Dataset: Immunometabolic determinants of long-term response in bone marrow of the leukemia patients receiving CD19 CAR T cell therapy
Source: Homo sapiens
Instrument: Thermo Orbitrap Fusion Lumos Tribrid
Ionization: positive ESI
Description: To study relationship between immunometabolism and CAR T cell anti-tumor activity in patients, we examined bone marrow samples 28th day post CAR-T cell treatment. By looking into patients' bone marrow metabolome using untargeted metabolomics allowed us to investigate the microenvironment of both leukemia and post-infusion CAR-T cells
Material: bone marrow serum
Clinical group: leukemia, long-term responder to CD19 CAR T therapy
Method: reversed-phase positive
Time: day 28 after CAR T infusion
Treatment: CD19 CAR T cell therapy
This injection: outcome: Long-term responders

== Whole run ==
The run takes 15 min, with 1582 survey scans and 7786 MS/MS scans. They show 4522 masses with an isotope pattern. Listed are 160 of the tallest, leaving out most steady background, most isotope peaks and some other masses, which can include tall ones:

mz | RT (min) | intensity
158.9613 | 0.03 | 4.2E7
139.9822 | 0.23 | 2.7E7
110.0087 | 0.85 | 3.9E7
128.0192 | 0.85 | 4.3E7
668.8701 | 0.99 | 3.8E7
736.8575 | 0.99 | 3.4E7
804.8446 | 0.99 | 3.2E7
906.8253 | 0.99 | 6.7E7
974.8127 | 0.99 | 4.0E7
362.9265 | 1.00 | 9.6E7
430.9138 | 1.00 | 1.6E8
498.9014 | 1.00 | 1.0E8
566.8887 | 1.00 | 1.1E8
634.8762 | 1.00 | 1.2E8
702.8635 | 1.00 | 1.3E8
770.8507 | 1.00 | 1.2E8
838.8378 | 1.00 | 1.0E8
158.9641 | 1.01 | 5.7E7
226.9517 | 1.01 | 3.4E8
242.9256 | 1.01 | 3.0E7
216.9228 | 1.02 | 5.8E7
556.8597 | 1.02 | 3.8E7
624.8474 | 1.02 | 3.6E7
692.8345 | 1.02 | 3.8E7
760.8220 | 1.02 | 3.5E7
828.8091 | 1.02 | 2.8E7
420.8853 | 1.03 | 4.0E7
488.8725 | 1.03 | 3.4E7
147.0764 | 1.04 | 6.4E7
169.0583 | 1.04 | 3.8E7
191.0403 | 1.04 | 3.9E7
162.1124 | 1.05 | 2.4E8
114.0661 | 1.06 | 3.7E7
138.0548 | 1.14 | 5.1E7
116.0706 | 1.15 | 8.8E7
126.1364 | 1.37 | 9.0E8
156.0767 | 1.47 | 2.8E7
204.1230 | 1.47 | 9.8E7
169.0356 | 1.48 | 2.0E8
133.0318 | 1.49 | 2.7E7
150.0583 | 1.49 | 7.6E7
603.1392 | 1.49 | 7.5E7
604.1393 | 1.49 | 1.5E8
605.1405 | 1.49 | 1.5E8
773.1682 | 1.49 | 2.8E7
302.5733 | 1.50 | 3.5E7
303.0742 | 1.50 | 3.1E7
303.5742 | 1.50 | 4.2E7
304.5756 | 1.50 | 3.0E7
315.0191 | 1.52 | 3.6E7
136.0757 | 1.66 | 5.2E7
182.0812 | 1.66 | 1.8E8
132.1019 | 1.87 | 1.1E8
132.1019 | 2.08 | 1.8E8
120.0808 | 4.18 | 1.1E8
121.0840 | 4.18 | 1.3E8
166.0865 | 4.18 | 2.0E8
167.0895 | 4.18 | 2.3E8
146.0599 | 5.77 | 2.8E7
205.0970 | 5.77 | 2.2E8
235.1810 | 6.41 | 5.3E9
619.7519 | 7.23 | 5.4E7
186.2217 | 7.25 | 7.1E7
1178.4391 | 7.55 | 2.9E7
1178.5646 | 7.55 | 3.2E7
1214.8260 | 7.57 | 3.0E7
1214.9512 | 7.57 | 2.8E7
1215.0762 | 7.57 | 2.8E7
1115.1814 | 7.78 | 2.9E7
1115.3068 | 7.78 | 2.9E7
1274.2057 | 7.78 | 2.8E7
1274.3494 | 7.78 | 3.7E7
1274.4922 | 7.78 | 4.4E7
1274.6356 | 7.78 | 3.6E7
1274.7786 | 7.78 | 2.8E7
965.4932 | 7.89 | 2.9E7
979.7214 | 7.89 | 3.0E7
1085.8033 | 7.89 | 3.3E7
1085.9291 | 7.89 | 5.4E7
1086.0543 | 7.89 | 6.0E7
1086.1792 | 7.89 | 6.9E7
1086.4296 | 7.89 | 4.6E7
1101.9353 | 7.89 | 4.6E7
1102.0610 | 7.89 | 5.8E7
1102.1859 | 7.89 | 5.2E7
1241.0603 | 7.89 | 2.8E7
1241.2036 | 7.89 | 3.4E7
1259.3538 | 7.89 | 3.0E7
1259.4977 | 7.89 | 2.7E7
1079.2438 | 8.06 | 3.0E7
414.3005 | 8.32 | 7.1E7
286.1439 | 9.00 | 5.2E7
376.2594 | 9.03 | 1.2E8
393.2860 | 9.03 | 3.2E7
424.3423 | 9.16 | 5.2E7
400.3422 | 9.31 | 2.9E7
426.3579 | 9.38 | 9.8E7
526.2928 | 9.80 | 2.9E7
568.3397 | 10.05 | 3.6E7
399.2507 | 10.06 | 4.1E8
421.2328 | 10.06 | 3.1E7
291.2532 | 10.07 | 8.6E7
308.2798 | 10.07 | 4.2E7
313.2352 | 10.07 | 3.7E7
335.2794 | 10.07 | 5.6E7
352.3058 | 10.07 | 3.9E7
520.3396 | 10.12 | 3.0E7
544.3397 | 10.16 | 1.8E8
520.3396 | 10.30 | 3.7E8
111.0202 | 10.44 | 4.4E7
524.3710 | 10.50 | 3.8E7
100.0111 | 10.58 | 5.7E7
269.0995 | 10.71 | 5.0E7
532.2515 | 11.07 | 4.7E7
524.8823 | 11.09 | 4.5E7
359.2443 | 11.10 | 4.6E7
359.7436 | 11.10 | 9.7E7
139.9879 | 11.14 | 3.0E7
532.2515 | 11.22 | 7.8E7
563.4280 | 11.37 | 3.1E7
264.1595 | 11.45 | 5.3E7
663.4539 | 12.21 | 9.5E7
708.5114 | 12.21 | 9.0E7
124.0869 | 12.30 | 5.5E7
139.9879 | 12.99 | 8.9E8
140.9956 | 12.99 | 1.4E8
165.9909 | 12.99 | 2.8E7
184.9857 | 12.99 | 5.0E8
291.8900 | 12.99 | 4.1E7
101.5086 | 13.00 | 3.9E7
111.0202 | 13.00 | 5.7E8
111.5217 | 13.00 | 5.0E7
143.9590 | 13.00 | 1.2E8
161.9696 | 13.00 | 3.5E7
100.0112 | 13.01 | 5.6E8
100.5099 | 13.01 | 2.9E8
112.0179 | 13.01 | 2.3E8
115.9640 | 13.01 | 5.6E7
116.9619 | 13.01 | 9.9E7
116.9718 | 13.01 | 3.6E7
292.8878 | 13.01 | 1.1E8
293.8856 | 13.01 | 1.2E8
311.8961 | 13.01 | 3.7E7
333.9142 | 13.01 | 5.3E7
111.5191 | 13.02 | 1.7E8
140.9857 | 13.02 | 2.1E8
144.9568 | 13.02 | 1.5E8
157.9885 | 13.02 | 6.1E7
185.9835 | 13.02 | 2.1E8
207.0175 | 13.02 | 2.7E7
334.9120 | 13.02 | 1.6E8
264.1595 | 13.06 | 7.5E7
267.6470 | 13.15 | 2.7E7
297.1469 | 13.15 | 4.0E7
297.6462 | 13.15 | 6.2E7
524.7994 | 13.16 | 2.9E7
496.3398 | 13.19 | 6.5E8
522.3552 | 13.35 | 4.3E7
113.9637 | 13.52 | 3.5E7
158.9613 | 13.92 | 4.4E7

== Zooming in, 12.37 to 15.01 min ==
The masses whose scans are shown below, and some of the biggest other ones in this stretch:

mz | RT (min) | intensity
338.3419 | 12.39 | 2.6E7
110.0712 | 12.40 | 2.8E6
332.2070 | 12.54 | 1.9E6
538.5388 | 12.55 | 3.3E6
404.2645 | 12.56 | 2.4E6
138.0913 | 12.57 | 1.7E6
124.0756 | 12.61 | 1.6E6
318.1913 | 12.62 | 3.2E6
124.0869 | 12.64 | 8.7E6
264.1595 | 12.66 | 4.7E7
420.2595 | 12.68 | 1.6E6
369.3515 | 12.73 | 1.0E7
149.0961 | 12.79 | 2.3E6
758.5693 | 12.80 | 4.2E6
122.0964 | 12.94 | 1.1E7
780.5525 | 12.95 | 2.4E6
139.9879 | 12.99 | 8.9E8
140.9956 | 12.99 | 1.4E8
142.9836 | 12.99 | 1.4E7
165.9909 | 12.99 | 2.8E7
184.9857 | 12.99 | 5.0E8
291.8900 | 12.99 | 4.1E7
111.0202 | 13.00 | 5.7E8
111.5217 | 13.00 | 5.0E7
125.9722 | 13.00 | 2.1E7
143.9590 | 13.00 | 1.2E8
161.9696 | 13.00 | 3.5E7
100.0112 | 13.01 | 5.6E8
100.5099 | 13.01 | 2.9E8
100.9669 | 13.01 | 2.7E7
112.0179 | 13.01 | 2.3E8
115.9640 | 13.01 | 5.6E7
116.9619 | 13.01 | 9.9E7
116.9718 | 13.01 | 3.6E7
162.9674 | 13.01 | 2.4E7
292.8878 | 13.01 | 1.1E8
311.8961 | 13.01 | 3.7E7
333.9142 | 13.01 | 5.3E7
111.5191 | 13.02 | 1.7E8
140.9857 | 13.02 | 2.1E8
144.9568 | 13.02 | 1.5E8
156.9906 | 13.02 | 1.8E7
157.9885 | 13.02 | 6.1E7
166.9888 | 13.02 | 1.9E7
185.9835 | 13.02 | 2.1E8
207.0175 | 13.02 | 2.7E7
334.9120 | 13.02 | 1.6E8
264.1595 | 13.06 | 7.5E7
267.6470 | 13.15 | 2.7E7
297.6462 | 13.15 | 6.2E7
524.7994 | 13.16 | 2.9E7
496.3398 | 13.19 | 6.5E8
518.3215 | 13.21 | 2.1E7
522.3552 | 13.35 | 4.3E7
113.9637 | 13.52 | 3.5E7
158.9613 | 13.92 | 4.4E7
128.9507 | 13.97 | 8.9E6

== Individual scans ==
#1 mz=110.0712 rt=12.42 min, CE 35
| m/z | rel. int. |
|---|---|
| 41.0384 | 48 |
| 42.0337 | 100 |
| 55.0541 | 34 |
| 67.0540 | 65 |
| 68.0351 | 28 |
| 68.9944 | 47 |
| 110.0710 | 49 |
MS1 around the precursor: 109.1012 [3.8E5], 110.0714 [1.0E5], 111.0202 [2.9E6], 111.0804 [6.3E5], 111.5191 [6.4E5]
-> Likely formula C5H7N3 ([M+H]+, ion C5H8N3+).
Annotated peaks:
41.0384: C3H5+ (C2H3N3 lost)
42.0337: C2H4N+ (C3H4N2 lost)
55.0541: C4H7+ (CHN3 lost)
110.0710: C5H8N3+ (precursor)

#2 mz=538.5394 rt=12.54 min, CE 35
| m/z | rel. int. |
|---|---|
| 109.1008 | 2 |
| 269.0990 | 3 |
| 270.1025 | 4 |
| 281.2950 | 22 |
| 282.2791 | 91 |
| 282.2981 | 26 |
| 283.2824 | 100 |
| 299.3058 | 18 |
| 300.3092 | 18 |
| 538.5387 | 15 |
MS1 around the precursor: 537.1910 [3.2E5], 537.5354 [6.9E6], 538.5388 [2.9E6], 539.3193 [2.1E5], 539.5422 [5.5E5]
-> Composition C34H69N2O2+; not identified further. The selected precursor is its M+1 isotope peak.

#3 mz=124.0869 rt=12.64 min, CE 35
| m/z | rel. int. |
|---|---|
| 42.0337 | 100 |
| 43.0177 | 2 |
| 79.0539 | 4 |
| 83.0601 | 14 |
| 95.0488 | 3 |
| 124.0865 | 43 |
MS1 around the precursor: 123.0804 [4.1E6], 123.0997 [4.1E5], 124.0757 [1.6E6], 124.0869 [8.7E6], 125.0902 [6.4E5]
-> Composition C6H10N3+; not identified further.
Annotated peaks:
42.0337: C2H4N+ (C4H6N2 lost)
83.0601: C4H7N2+ (C2H3N lost)
124.0865: C6H10N3+ (precursor)

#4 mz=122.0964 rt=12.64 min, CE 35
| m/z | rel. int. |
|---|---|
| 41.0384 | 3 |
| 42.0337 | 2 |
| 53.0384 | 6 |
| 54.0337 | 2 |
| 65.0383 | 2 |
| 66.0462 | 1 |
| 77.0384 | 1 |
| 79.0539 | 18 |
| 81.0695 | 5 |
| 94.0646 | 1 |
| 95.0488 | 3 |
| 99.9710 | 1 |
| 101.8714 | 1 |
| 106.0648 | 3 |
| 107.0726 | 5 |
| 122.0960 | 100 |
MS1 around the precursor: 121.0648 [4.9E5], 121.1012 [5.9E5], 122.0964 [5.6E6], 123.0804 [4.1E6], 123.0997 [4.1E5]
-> Likely formula C8H11N ([M+H]+, ion C8H12N+). Class: Pyridines and derivatives.
Chance of each structure for C8H11N [M+H]+:
2,4,6-Trimethylpyridine, Cc1cc(C)nc(C)c1: 0.28
2,3,6-trimethylpyridine, Cc1ccc(C)c(C)n1: 0.15
none of these: 0.57
Annotated peaks:
41.0384: C3H5+ (C5H7N lost)
42.0337: C2H4N+ (C6H8 lost)
53.0384: C4H5+ (C4H7N lost)
54.0337: C3H4N+ (C5H8 lost)
65.0383: C5H5+ (C3H7N lost)
77.0384: C6H5+ (C2H7N lost)
79.0539: C6H7+ (C2H5N lost)
81.0695: C6H9+ (C2H3N lost)
106.0648: C7H8N+ (CH4 lost)
107.0726: C7H9N+•
122.0960: C8H12N+ (precursor)

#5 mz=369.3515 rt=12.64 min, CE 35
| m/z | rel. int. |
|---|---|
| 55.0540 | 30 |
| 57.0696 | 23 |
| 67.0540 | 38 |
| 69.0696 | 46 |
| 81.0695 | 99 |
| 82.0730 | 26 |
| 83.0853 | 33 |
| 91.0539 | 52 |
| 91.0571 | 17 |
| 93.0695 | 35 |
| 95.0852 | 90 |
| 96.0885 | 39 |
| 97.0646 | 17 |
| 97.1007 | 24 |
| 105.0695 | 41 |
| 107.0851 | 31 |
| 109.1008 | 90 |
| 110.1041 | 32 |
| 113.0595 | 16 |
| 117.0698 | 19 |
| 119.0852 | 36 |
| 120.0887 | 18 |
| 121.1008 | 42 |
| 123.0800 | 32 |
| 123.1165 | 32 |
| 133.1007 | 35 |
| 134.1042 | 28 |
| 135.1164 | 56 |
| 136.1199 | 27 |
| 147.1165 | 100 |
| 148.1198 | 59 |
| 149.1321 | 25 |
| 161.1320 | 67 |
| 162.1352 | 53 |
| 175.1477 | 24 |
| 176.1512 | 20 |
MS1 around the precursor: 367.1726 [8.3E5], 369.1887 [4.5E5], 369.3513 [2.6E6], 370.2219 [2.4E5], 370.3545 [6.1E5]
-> Ion formula probably C27H45+.
Annotated peaks:
55.0540: C4H7+
57.0696: C4H9+
67.0540: C5H7+
69.0696: C5H9+
81.0695: C6H9+
83.0853: C6H11+
91.0539: C7H7+
93.0695: C7H9+
95.0852: C7H11+
97.1007: C7H13+
105.0695: C8H9+
107.0851: C8H11+
109.1008: C8H13+
117.0698: C9H9+
119.0852: C9H11+
121.1008: C9H13+
123.1165: C9H15+
133.1007: C10H13+
135.1164: C10H15+
147.1165: C11H15+
149.1321: C11H17+
161.1320: C12H17+
175.1477: C13H19+

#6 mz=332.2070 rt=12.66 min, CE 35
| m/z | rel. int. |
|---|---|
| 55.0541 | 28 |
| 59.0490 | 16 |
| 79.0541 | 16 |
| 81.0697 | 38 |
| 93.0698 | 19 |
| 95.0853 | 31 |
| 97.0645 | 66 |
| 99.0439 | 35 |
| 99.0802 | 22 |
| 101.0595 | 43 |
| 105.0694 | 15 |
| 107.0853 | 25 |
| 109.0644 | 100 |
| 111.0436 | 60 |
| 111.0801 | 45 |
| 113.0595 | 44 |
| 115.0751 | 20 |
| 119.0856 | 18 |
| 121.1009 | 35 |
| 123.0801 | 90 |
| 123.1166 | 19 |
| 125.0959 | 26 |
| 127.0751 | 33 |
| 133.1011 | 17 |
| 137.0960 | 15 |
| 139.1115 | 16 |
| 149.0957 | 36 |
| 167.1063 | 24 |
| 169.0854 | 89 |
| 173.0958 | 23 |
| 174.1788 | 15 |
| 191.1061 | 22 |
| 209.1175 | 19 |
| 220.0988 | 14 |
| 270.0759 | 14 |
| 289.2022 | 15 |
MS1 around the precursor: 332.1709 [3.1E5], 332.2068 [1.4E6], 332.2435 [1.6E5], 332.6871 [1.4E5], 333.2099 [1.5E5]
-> Composition C16H30NO6+; not identified further.
Annotated peaks:
55.0541: C4H7+
59.0490: C3H7O+
79.0541: C6H7+
81.0697: C6H9+
93.0698: C7H9+
95.0853: C7H11+
97.0645: C6H9O+
99.0439: C5H7O2+
99.0802: C6H11O+
101.0595: C5H9O2+
105.0694: C8H9+
107.0853: C8H11+
109.0644: C7H9O+
111.0436: C6H7O2+
111.0801: C7H11O+
113.0595: C6H9O2+
115.0751: C6H11O2+
119.0856: C9H11+
121.1009: C9H13+
123.0801: C8H11O+
123.1166: C9H15+
125.0959: C8H13O+
127.0751: C7H11O2+
133.1011: C10H13+
137.0960: C9H13O+
139.1115: C9H15O+
149.0957: C10H13O+
167.1063: C10H15O2+
169.0854: C9H13O3+
173.0958: C12H13O+

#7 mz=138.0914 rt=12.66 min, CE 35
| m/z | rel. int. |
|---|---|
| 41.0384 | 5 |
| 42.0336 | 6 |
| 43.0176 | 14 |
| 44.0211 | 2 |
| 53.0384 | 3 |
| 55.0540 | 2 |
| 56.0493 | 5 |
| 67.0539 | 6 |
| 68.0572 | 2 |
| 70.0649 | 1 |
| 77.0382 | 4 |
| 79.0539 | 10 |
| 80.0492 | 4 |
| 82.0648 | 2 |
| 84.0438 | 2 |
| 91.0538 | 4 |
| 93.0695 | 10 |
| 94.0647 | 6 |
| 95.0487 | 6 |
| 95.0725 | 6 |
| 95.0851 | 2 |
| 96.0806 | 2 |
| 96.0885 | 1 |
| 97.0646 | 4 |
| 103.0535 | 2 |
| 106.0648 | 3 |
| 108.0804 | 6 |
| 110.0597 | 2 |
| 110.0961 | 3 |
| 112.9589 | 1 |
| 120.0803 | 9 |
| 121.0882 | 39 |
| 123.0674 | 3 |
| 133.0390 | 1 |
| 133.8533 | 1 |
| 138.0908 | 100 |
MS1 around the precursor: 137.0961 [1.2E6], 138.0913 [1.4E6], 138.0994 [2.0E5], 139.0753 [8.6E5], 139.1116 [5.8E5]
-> Composition C8H12NO+; not identified further.
Chance of each structure for C8H12NO [M]+:
1-hydroxy-2,4,6-trimethylpyridin-1-ium, Cc1cc(C)[n+](O)c(C)c1: 0.12
1-hydroxy-2,3,6-trimethylpyridin-1-ium, Cc1ccc(C)[n+](O)c1C: 0.08
1-hydroxy-3,4,5-trimethylpyridin-1-ium, Cc1c[n+](O)cc(C)c1C: 0.07
1-hydroxy-2,4,5-trimethylpyridin-1-ium, Cc1cc(C)[n+](O)cc1C: 0.03
1-hydroxy-2,3,5-trimethylpyridin-1-ium, Cc1cc(C)c(C)[n+](O)c1: 0.03
none of these: 0.67
Annotated peaks:
41.0384: C3H5+ (C5H7NO lost)
42.0336: C2H4N+ (C6H8O lost)
43.0176: C2H3O+ (C6H9N lost)
53.0384: C4H5+ (C4H7NO lost)
55.0540: C4H7+ (C4H5NO lost)
56.0493: C3H6N+ (C5H6O lost)
67.0539: C5H7+ (C3H5NO lost)
77.0382: C6H5+ (C2H7NO lost)
79.0539: C6H7+ (C2H5NO lost)
80.0492: C5H6N+ (C3H6O lost)
82.0648: C5H8N+ (C3H4O lost)
84.0438: C4H6NO+ (C4H6 lost)
91.0538: C7H7+ (CH5NO lost)
93.0695: C7H9+ (CH3NO lost)
94.0647: C6H8N+ (C2H4O lost)
95.0487: C6H7O+ (C2H5N lost)
95.0851: C7H11+ (HNCO lost)
96.0806: C6H10N+ (C2H2O lost)
97.0646: C6H9O+ (C2H3N lost)
106.0648: C7H8N+ (CH4O lost)
108.0804: C7H10N+ (CH2O lost)
110.0597: C6H8NO+ (C2H4 lost)
110.0961: C7H12N+ (CO lost)
120.0803: C8H10N+ (H2O lost)
121.0882: C8H11N+•
138.0908: C8H12NO+ (precursor)

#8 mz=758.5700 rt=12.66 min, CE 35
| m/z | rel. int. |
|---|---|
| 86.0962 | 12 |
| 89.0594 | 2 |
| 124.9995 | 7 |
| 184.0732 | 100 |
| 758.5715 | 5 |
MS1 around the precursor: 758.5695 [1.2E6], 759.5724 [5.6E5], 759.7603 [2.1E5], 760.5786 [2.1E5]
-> Level 3: PC 34:2 | C42H80NO8P | [M+H]+.
Annotated peaks:
86.0962: C5H12N+
124.9995: C2H6O4P+
184.0732: C5H15NO4P+
758.5715: C42H81NO8P+ (precursor)

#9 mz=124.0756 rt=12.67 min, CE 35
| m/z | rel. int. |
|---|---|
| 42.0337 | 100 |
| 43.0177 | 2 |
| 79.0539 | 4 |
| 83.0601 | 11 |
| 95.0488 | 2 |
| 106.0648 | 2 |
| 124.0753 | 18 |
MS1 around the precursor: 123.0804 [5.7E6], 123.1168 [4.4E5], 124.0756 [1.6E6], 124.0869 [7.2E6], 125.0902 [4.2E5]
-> Likely formula C7H9NO ([M+H]+, ion C7H10NO+).
Chance of each structure for C7H9NO [M+H]+:
4,6-dimethyl-1H-pyridin-2-one, Cc1cc(C)[nH]c(=O)c1: 0.18
2-Amino-4-methylphenol, Cc1ccc(O)c(N)c1: 0.08
2,6-dimethyl-1H-pyridin-4-one, Cc1cc(=O)cc(C)[nH]1: 0.07
none of these: 0.67
Annotated peaks:
42.0337: C2H4N+ (C5H6O lost)
79.0539: C6H7+ (CH3NO lost)
124.0753: C7H10NO+ (precursor)

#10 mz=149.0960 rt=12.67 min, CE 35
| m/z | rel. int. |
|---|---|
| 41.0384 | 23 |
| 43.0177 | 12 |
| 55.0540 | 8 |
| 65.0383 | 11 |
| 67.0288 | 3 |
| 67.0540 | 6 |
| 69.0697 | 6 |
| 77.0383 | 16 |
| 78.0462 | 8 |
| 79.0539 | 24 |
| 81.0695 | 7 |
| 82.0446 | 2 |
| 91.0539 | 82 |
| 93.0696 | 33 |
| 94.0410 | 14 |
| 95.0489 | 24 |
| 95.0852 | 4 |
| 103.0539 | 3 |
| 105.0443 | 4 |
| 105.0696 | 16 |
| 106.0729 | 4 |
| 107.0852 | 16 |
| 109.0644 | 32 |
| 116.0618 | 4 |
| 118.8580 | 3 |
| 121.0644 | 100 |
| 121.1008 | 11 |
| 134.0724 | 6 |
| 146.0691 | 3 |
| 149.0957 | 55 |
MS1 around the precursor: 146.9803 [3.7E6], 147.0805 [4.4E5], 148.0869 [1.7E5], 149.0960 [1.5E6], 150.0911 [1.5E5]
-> Composition C10H13O+; not identified further. Possibly formed in the source.
Annotated peaks:
41.0384: C3H5+
43.0177: C2H3O+
55.0540: C4H7+ (C6H6O lost)
65.0383: C5H5+ (C5H8O lost)
67.0540: C5H7+ (C5H6O lost)
69.0697: C5H9+ (C5H4O lost)
77.0383: C6H5+ (C4H8O lost)
79.0539: C6H7+ (C4H6O lost)
81.0695: C6H9+ (C4H4O lost)
91.0539: C7H7+ (C3H6O lost)
93.0696: C7H9+ (C3H4O lost)
94.0410: C6H6O+•
95.0489: C6H7O+ (C4H6 lost)
95.0852: C7H11+ (C3H2O lost)
105.0696: C8H9+ (C2H4O lost)
107.0852: C8H11+ (C2H2O lost)
109.0644: C7H9O+ (C3H4 lost)
121.0644: C8H9O+ (C2H4 lost)
121.1008: C9H13+ (CO lost)
149.0957: C10H13O+ (precursor)

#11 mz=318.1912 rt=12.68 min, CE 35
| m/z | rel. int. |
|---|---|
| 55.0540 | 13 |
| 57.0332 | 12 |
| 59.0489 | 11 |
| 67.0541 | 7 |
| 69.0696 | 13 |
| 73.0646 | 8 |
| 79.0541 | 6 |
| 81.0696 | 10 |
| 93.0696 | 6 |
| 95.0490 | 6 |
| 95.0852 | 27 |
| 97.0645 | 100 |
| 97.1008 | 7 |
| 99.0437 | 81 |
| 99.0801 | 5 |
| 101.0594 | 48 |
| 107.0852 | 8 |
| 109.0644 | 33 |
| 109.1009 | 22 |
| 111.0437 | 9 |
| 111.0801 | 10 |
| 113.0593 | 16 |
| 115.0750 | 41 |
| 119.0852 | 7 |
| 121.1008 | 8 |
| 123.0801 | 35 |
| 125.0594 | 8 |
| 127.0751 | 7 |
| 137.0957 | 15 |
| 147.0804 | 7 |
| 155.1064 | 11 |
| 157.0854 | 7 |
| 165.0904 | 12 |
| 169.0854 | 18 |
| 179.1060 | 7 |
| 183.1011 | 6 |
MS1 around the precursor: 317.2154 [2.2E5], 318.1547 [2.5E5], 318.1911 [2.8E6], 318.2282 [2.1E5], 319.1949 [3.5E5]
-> Composition C15H28NO6+; not identified further.
Annotated peaks:
55.0540: C4H7+
57.0332: C3H5O+
59.0489: C3H7O+
67.0541: C5H7+
69.0696: C5H9+
73.0646: C4H9O+
79.0541: C6H7+
81.0696: C6H9+
93.0696: C7H9+
95.0490: C6H7O+
95.0852: C7H11+
97.0645: C6H9O+
97.1008: C7H13+
99.0437: C5H7O2+
99.0801: C6H11O+
101.0594: C5H9O2+
107.0852: C8H11+
109.0644: C7H9O+
109.1009: C8H13+
111.0437: C6H7O2+
111.0801: C7H11O+
113.0593: C6H9O2+
115.0750: C6H11O2+
119.0852: C9H11+
121.1008: C9H13+
123.0801: C8H11O+
125.0594: C7H9O2+
127.0751: C7H11O2+
137.0957: C9H13O+
147.0804: C10H11O+
155.1064: C9H15O2+
157.0854: C8H13O3+
165.0904: C10H13O2+
169.0854: C9H13O3+
183.1011: C10H15O3+

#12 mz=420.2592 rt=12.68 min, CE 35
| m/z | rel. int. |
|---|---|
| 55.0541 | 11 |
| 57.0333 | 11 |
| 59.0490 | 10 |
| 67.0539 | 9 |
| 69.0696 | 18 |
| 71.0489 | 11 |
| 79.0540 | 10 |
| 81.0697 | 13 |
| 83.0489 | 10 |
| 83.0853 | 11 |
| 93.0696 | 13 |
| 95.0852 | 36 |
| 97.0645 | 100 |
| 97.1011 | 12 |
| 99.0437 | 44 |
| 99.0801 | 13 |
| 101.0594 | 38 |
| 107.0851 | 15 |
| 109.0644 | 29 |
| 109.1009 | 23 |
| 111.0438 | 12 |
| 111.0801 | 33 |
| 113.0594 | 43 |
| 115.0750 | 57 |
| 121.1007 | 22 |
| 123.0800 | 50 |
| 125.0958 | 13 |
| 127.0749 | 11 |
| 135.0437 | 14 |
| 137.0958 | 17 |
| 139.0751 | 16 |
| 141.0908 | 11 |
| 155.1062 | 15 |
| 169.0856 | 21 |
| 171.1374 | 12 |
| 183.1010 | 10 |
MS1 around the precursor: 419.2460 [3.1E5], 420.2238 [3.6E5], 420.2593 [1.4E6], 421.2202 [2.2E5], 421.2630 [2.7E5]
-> Composition C20H38NO8+; not identified further.
Annotated peaks:
55.0541: C4H7+
57.0333: C3H5O+
59.0490: C3H7O+
67.0539: C5H7+
69.0696: C5H9+
71.0489: C4H7O+
79.0540: C6H7+
81.0697: C6H9+
83.0489: C5H7O+
83.0853: C6H11+
93.0696: C7H9+
95.0852: C7H11+
97.0645: C6H9O+
97.1011: C7H13+
99.0437: C5H7O2+
99.0801: C6H11O+
101.0594: C5H9O2+
107.0851: C8H11+
109.0644: C7H9O+
109.1009: C8H13+
111.0438: C6H7O2+
111.0801: C7H11O+
113.0594: C6H9O2+
115.0750: C6H11O2+
121.1007: C9H13+
123.0800: C8H11O+
125.0958: C8H13O+
127.0749: C7H11O2+
135.0437: C8H7O2+
137.0958: C9H13O+
139.0751: C8H11O2+
141.0908: C8H13O2+
155.1062: C9H15O2+
169.0856: C9H13O3+
171.1374: C10H19O2+
183.1010: C10H15O3+

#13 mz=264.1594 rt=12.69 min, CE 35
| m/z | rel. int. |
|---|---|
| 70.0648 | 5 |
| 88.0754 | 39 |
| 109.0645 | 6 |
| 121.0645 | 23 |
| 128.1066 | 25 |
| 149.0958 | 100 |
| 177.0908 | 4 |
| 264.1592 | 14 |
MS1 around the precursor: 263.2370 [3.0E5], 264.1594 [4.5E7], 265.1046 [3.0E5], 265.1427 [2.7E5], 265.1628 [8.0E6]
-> Composition C15H22NO3+; not identified further.
Annotated peaks:
70.0648: C4H8N+
88.0754: C4H10NO+
109.0645: C7H9O+
121.0645: C8H9O+
128.1066: C7H14NO+
149.0958: C10H13O+
264.1592: C15H22NO3+ (precursor)

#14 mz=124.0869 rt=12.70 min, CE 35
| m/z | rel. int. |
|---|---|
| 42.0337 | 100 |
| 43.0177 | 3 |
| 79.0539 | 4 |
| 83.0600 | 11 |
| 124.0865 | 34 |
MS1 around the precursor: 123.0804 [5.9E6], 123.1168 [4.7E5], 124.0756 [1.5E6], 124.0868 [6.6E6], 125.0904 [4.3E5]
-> Composition C6H10N3+; not identified further.
Annotated peaks:
42.0337: C2H4N+ (C4H6N2 lost)
83.0600: C4H7N2+ (C2H3N lost)
124.0865: C6H10N3+ (precursor)

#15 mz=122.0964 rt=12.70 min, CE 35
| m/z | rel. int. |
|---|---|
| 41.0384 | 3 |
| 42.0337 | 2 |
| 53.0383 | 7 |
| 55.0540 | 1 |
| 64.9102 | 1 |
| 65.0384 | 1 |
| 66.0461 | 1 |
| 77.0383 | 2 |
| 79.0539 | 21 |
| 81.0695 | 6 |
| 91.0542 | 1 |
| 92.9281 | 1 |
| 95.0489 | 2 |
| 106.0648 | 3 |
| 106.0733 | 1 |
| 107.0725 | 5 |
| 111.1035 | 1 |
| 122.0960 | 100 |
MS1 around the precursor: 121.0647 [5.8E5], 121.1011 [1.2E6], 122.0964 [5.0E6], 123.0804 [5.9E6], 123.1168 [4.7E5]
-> Likely formula C8H11N ([M+H]+, ion C8H12N+). Class: Pyridines and derivatives.
Chance of each structure for C8H11N [M+H]+:
2,4,6-Trimethylpyridine, Cc1cc(C)nc(C)c1: 0.28
2,3,6-trimethylpyridine, Cc1ccc(C)c(C)n1: 0.15
none of these: 0.57
Annotated peaks:
41.0384: C3H5+ (C5H7N lost)
42.0337: C2H4N+ (C6H8 lost)
53.0383: C4H5+ (C4H7N lost)
65.0384: C5H5+ (C3H7N lost)
77.0383: C6H5+ (C2H7N lost)
79.0539: C6H7+ (C2H5N lost)
81.0695: C6H9+ (C2H3N lost)
91.0542: C7H7+ (CH5N lost)
106.0648: C7H8N+ (CH4 lost)
107.0725: C7H9N+•
122.0960: C8H12N+ (precursor)

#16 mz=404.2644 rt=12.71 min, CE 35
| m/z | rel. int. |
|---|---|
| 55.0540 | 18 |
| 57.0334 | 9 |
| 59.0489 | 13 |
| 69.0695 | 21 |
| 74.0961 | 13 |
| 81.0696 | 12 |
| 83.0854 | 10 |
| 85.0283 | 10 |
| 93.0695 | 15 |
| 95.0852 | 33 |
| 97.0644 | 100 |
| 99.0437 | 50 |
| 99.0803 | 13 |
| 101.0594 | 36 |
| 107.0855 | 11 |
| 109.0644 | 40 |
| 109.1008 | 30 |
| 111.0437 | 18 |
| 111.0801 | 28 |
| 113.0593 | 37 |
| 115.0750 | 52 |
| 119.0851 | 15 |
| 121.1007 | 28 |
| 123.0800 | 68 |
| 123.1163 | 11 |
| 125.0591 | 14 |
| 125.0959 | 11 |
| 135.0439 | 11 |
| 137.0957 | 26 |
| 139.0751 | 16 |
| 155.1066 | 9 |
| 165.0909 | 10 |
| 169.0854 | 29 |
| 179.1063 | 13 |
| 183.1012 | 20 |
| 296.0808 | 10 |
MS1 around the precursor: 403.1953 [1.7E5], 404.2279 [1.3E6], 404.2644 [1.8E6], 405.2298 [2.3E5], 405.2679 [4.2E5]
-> Ion formula probably C20H38NO7+.
Annotated peaks:
55.0540: C4H7+
57.0334: C3H5O+
59.0489: C3H7O+
69.0695: C5H9+
81.0696: C6H9+
83.0854: C6H11+
85.0283: C4H5O2+
93.0695: C7H9+
95.0852: C7H11+
97.0644: C6H9O+
99.0437: C5H7O2+
99.0803: C6H11O+
101.0594: C5H9O2+
107.0855: C8H11+
109.0644: C7H9O+
109.1008: C8H13+
111.0437: C6H7O2+
111.0801: C7H11O+
113.0593: C6H9O2+
115.0750: C6H11O2+
119.0851: C9H11+
121.1007: C9H13+
123.0800: C8H11O+
123.1163: C9H15+
125.0591: C7H9O2+
125.0959: C8H13O+
135.0439: C8H7O2+
137.0957: C9H13O+
139.0751: C8H11O2+
155.1066: C9H15O2+
165.0909: C10H13O2+
169.0854: C9H13O3+
179.1063: C11H15O2+
183.1012: C10H15O3+

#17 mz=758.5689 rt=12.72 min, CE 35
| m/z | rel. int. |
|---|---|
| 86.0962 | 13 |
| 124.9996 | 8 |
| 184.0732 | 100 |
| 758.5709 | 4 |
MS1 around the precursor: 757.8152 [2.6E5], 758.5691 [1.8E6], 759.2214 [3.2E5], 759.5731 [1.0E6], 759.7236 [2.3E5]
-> Fragments are those of a phosphatidylcholine. Mass fits PC 34:2, C42H80NO8P, as [M+H]+.
Annotated peaks:
86.0962: C5H12N+
124.9996: C2H6O4P+
184.0732: C5H15NO4P+
758.5709: C42H81NO8P+ (precursor)

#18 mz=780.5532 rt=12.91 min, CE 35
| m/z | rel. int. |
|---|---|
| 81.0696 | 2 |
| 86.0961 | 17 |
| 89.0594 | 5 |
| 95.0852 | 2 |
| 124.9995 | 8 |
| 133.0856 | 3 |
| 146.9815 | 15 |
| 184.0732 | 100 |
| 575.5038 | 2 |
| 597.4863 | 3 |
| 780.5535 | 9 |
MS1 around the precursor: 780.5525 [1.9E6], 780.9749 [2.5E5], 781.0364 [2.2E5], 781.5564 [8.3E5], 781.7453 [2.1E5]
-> Ion formula probably C42H80NNaO8P+. This ion alone may not settle the call.
Annotated peaks:
86.0961: C5H12N+
146.9815: C2H5NaO4P+
780.5535: C42H80NNaO8P+ (precursor)

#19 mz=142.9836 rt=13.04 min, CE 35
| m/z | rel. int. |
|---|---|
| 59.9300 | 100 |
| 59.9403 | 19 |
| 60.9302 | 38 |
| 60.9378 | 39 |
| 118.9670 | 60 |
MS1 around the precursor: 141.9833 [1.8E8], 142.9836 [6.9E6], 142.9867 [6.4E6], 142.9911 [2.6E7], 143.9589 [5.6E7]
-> Reads as inorganic or metal-containing ion. The spectrum may be mixed.

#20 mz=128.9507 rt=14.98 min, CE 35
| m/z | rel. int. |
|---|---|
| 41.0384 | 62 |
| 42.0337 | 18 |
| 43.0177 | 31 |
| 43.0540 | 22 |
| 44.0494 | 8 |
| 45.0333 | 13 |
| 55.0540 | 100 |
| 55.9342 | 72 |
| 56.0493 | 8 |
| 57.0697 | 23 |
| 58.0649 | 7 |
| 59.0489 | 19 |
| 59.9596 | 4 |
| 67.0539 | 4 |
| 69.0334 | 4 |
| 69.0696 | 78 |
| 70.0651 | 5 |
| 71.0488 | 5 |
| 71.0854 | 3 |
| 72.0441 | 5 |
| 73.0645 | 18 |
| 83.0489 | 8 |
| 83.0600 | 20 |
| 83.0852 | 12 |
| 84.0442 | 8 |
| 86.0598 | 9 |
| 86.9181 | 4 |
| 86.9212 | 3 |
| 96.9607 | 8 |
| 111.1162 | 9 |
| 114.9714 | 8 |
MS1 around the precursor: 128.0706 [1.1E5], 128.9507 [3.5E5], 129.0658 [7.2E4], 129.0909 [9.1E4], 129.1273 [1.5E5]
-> Ion formula probably C2H3Cl2O2+. The call may need more than this one scan. Much of the strong signal is not assigned to this ion. The spectrum may be mixed.

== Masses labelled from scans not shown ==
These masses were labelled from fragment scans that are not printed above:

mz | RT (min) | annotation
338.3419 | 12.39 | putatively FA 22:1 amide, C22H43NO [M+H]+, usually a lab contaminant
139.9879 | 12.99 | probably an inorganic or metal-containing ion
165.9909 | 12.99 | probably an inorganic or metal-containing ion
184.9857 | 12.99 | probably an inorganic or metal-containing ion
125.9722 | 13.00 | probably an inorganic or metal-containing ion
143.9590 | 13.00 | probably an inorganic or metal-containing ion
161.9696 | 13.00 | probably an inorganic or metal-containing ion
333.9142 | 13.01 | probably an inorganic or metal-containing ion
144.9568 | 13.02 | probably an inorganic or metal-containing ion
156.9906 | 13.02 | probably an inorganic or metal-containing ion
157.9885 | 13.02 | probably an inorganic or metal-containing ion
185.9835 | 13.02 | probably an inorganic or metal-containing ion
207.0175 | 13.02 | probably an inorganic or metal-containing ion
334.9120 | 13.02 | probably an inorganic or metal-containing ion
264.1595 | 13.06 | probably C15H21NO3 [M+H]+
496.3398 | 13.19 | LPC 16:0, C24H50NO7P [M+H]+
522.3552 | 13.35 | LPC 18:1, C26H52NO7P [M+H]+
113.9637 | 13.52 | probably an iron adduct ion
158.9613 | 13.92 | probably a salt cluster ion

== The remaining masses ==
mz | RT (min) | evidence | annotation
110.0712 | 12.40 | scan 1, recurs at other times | probably C5H7N3 [M+H]+ (perhaps background, or a peak's tail)
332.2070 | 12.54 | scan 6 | C16H30NO6+
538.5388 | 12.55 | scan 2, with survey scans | probably an isotope peak of 537.5354
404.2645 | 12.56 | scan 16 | tentatively C20H38NO7+
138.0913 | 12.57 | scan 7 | C8H12NO+
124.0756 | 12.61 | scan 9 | probably C7H9NO [M+H]+
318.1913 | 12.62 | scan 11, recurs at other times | C15H28NO6+ (perhaps background, or a peak's tail)
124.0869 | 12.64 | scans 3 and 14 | C6H10N3+
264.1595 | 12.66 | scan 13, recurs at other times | C15H22NO3+ (perhaps background, or a peak's tail)
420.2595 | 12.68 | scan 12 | C20H38NO8+
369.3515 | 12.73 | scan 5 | tentatively C27H45+
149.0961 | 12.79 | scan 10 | C10H13O+
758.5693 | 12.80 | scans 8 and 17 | PC 34:2, C42H80NO8P [M+H]+
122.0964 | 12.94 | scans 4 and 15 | probably C8H11N [M+H]+
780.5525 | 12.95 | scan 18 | tentatively C42H80NNaO8P+
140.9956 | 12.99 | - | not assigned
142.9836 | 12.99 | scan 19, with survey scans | probably an isotope peak of 140.9857
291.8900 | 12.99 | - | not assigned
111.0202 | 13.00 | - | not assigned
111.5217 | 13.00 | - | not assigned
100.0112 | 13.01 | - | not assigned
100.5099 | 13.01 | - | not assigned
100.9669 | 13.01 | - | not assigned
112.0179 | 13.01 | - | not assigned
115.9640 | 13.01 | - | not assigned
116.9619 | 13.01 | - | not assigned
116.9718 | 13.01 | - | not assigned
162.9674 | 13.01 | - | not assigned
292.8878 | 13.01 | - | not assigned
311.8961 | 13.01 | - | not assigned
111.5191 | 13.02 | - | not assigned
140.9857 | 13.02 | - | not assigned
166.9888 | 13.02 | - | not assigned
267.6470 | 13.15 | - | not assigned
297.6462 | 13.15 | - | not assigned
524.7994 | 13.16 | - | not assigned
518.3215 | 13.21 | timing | probably [M+Na]+ of the molecule that gives 496.3398 (LPC 16:0)
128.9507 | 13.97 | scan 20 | tentatively C2H3Cl2O2+ (the spectrum may be mixed)

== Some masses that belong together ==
- At 13.19 min, 2 masses probably come from one molecule, LPC 16:0 (C24H50NO7P): 496.3398 [M+H]+ and 518.3215 [M+Na]+.